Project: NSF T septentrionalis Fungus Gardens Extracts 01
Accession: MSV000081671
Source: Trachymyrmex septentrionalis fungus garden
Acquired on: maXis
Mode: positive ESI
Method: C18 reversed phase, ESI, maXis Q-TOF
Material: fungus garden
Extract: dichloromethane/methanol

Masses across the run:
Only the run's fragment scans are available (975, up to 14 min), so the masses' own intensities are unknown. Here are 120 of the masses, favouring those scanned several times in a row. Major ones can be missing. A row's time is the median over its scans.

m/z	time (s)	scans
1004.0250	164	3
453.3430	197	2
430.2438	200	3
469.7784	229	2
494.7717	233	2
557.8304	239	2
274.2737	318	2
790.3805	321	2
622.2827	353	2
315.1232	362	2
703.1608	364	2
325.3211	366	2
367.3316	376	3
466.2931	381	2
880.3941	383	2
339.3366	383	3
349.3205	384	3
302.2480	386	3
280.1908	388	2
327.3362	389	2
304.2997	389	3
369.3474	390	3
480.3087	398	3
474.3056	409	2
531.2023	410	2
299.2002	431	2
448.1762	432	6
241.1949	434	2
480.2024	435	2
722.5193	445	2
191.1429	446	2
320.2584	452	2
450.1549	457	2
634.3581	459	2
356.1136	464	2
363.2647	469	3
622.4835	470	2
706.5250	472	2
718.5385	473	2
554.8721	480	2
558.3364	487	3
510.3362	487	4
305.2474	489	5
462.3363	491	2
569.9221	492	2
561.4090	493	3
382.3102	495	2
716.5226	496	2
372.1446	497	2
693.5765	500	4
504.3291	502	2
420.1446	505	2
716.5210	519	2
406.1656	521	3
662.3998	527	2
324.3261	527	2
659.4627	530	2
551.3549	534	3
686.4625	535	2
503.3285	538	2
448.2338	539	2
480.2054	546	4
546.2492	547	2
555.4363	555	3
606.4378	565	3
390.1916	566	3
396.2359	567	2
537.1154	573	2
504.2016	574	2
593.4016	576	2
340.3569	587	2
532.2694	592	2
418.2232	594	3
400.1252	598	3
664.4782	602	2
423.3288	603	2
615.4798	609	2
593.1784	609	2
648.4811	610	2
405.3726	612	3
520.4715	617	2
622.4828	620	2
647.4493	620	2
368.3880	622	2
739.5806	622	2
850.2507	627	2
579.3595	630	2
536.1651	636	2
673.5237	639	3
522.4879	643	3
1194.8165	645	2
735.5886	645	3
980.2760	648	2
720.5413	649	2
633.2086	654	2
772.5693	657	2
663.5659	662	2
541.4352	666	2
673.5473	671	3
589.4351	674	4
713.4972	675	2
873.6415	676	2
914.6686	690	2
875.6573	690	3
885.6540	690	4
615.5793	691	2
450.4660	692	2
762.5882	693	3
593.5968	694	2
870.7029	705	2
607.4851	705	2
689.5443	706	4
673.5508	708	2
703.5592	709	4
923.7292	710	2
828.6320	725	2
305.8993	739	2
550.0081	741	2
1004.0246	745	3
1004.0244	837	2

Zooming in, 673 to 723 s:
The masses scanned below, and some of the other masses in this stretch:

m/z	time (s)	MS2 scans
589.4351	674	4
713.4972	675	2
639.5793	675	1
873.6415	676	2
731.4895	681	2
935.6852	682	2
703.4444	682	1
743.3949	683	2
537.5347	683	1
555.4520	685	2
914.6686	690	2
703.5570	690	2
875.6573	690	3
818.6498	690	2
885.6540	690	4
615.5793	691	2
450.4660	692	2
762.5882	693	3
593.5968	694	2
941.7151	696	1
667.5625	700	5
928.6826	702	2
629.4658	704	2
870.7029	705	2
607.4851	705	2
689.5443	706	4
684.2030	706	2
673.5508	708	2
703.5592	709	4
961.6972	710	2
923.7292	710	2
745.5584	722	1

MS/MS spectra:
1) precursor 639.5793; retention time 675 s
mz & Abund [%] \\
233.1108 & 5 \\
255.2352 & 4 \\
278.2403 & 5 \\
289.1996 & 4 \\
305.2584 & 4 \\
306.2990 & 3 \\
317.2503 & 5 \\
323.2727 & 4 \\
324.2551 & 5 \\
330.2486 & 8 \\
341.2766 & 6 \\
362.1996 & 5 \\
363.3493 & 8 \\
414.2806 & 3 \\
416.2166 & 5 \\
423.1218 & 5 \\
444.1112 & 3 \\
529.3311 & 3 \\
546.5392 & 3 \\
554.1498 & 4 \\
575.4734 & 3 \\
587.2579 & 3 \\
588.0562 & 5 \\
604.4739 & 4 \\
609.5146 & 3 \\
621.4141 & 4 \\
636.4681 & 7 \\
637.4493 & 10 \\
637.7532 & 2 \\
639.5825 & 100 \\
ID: Best ion formula, uncertain: C40H76N2NaO2+. Another ion of the same compound would help confirm this.

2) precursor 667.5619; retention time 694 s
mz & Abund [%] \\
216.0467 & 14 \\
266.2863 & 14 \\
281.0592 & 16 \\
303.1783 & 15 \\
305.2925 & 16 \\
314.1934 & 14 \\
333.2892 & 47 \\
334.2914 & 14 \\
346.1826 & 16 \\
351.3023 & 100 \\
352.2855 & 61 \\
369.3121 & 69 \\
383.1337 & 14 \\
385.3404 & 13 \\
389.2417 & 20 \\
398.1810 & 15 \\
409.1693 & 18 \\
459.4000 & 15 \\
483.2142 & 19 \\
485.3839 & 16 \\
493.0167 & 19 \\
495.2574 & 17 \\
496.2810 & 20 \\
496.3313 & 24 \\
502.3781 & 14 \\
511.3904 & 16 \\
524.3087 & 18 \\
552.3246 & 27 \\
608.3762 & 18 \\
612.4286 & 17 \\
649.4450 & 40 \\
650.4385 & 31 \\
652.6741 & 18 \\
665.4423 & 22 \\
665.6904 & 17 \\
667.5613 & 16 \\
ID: Best ion formula, uncertain: C39H75N2O6+. A better scan would help confirm this.

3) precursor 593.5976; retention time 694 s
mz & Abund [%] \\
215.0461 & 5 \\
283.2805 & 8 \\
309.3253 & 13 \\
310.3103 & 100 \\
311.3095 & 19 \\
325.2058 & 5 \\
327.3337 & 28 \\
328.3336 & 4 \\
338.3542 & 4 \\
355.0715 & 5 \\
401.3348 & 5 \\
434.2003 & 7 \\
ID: C38H77N2O2+; most likely C38H76N2O2 as [M+H]+. No structure assigned. A better scan would help confirm this. (p = 0.81).
Assigned peaks: m/z 310.3103 C20H40NO+; m/z 309.3253 C20H41N2+
Chance of each structure for C38H76N2O2 [M+H]+: CCCCCCCCCCCCCCCCCC(=O)NCCNC(=O)CCCCCCCCCCCCCCCCC, p=0.35; CC(C)CCCCCCCCCCCCCCC(=O)NCCNC(=O)CCCCCCCCCCCCCCC(C)C, p=0.04; none of these, p=0.61

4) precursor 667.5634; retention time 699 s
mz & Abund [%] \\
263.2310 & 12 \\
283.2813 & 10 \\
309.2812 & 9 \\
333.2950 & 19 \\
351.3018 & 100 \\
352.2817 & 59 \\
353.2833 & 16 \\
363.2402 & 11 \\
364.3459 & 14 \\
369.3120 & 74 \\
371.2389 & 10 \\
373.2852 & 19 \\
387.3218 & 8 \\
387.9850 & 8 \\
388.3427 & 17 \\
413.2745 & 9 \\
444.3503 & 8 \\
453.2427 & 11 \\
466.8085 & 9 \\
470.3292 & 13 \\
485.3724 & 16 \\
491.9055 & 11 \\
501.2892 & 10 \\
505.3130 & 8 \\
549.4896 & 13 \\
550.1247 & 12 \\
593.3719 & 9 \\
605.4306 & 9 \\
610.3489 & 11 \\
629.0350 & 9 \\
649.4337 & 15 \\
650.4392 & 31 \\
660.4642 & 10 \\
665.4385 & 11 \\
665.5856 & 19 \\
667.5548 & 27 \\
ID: Best ion formula, uncertain: C39H75N2O6+. A better scan would help confirm this.

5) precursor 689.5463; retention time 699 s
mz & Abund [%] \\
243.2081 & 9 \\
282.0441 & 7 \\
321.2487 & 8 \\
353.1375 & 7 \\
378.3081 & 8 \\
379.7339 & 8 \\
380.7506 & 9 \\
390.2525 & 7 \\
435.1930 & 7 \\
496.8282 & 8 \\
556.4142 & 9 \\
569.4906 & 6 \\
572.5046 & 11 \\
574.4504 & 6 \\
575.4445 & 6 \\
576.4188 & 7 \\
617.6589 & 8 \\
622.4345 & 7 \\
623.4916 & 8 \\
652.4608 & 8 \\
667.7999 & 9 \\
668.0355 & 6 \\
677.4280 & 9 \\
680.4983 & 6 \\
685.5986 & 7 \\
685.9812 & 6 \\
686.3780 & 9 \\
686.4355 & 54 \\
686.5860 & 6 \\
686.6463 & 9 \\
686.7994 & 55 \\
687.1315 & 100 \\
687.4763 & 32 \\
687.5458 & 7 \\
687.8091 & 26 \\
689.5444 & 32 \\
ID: Best ion formula, uncertain: C39H74N2NaO6+. Another ion of the same compound would help confirm this. Much of the strong signal is not assigned to this ion.

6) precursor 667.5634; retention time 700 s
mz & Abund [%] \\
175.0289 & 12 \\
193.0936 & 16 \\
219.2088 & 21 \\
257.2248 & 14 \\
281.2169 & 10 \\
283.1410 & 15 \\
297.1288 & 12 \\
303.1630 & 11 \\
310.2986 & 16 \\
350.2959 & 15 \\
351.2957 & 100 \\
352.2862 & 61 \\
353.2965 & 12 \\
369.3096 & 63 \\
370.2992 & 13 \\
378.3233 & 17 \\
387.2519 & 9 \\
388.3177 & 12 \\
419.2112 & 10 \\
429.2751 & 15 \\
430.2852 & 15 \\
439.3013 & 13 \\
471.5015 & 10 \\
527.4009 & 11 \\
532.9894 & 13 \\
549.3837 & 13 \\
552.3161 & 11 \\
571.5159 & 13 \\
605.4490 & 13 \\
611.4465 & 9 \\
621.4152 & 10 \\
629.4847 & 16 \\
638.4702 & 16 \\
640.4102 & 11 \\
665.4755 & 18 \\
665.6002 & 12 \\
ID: Best ion formula, uncertain: C39H75N2O6+. A better scan would help confirm this.

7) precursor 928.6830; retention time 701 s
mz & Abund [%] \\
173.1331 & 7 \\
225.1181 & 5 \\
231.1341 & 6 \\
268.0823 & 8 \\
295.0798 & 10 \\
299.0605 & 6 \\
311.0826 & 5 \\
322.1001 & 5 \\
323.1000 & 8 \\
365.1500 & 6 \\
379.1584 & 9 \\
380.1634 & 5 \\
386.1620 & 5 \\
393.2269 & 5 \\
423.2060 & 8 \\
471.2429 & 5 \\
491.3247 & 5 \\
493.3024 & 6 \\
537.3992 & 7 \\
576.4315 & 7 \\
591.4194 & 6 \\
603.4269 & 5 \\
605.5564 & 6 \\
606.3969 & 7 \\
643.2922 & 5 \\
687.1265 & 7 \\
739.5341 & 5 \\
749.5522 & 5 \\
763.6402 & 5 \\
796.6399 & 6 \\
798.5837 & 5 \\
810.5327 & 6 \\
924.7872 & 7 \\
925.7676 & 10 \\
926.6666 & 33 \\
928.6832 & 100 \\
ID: Losses from the precursor: C5H8O4 to 796.6399. No formula scored well. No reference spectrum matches.

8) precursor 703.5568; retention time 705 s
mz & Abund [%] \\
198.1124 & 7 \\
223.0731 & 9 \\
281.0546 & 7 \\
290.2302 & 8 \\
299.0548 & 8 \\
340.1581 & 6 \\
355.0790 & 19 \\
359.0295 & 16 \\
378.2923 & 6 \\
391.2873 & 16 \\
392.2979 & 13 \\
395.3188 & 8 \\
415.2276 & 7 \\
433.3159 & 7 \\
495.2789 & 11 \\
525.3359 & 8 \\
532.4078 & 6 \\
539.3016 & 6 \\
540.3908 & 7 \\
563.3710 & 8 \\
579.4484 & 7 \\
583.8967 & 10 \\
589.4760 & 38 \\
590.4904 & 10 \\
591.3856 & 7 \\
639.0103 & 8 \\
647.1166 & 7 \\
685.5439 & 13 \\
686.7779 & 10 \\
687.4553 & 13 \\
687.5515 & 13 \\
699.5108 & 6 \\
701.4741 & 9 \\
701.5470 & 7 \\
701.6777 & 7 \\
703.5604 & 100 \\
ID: Best ion formula, uncertain: C40H76N2NaO6+. Another ion of the same compound would help confirm this.

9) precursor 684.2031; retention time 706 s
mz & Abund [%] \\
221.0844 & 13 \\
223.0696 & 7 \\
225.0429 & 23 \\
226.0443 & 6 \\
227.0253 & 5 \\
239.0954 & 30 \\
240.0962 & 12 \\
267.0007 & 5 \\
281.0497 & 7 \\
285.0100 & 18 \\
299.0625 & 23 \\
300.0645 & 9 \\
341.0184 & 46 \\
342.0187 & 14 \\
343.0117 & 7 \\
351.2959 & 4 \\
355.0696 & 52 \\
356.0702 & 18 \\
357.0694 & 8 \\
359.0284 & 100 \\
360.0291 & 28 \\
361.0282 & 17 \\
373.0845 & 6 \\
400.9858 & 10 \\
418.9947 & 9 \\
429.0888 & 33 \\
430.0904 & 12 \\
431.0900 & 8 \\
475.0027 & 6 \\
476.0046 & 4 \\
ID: Likely siloxane background ion. (p = 0.95)

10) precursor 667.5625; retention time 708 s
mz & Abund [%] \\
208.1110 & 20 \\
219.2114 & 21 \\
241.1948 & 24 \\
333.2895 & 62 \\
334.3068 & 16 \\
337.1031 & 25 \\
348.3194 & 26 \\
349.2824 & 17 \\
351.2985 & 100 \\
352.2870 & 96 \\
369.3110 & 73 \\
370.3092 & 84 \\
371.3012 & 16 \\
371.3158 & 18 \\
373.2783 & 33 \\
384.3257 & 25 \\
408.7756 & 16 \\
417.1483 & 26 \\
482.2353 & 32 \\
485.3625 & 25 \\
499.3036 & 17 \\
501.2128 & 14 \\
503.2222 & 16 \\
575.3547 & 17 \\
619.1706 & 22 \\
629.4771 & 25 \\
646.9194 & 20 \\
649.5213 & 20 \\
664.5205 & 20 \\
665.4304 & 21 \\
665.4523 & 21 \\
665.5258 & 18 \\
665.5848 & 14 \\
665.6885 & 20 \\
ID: Best ion formula, uncertain: C39H75N2O6+. A better scan would help confirm this.

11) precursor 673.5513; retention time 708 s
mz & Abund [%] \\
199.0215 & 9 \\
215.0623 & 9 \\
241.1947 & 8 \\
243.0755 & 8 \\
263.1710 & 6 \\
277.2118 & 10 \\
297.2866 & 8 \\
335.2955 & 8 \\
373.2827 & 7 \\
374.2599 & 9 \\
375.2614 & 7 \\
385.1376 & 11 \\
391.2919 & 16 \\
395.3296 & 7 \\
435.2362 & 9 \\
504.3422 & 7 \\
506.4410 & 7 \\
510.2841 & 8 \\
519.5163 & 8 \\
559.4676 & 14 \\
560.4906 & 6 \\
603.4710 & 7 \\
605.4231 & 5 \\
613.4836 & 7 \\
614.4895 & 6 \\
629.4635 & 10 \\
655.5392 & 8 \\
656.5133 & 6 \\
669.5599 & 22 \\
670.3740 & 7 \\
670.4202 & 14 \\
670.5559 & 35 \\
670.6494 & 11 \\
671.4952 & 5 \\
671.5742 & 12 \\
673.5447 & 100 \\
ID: Best ion formula, uncertain: C39H74N2NaO5+. Another ion of the same compound would help confirm this.

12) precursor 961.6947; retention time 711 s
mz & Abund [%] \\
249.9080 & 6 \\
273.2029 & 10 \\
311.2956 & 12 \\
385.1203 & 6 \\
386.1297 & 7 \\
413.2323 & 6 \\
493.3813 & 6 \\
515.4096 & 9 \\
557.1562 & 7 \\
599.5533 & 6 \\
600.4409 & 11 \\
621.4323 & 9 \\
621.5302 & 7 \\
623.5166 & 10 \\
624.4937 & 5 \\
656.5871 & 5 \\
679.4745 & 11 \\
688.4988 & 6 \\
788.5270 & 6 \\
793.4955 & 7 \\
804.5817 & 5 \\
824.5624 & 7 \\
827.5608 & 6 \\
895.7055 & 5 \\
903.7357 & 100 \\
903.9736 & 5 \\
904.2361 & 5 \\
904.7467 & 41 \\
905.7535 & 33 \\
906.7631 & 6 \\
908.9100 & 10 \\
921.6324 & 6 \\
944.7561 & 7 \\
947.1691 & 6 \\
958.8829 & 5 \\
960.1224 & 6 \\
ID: Best ion formula, uncertain: C56H97O12+. Much of the strong signal is not assigned to this ion.

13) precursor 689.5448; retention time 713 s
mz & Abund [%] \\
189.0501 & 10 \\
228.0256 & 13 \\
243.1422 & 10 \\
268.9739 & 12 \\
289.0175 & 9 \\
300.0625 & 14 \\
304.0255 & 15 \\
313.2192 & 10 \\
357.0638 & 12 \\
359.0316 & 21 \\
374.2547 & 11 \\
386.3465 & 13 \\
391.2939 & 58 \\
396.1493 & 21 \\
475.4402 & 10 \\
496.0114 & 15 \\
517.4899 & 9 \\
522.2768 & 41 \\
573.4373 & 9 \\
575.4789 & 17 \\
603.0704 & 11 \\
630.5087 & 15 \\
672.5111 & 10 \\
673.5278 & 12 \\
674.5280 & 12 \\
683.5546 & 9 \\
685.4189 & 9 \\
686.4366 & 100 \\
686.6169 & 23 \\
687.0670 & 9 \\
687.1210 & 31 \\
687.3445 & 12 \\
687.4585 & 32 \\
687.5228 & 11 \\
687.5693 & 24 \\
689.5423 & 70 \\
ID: Best ion formula, uncertain: C39H74N2NaO6+. Another ion of the same compound would help confirm this.

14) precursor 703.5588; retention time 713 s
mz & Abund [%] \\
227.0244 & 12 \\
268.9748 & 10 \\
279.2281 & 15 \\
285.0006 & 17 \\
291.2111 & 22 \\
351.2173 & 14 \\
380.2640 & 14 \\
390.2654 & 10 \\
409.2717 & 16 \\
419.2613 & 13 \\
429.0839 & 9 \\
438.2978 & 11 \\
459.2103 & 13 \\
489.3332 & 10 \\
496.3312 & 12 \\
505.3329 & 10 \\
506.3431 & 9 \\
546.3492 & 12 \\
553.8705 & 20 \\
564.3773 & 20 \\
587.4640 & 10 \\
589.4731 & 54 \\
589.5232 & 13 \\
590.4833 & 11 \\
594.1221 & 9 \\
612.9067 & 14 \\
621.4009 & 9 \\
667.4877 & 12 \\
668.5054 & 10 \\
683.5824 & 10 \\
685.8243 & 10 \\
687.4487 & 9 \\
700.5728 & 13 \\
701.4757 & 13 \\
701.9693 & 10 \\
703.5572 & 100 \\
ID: Best ion formula, uncertain: C40H76N2NaO6+. Another ion of the same compound would help confirm this.

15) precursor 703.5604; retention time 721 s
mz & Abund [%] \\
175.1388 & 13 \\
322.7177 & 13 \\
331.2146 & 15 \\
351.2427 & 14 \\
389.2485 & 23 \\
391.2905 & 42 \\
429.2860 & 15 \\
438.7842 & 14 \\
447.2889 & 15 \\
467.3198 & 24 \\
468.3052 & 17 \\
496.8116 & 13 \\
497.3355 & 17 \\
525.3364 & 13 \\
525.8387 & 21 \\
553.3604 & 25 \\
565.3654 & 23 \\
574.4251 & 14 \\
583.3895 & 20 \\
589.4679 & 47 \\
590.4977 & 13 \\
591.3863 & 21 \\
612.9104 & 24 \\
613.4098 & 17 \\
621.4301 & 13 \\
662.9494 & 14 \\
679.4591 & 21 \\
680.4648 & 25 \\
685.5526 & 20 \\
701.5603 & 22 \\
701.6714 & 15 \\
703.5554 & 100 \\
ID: Best ion formula, uncertain: C40H76N2NaO6+. Another ion of the same compound would help confirm this. Much of the strong signal is not assigned to this ion.

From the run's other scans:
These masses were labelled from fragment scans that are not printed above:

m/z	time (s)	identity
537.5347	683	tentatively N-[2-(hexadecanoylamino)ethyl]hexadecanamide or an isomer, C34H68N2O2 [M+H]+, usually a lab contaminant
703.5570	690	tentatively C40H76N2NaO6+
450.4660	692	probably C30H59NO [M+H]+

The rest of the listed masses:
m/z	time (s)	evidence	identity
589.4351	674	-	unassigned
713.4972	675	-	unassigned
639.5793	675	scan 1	tentatively C40H76N2NaO2+
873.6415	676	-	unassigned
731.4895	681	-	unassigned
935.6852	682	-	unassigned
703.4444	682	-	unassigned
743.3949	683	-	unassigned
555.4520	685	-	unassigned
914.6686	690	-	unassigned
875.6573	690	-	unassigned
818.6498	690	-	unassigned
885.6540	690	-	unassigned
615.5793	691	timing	probably [M+Na]+ of the molecule that gives 593.5968 (C38H76N2O2)
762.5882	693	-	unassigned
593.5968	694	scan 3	probably C38H76N2O2 [M+H]+
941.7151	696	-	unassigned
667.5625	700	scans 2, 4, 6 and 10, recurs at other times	tentatively C39H75N2O6+ (perhaps background, or a peak's tail)
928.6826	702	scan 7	unassigned
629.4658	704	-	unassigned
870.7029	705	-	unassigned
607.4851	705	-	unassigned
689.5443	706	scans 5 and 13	tentatively C39H74N2NaO6+ (the spectrum may be mixed)
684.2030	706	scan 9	probably a siloxane background ion
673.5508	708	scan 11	tentatively C39H74N2NaO5+
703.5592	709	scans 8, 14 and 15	tentatively C40H76N2NaO6+
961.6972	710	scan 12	tentatively C56H97O12+ (the spectrum may be mixed)
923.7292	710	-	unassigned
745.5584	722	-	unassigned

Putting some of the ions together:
- At 694 s, 2 masses probably come from one molecule, C38H76N2O2: 593.5968 [M+H]+ and 615.5793 [M+Na]+.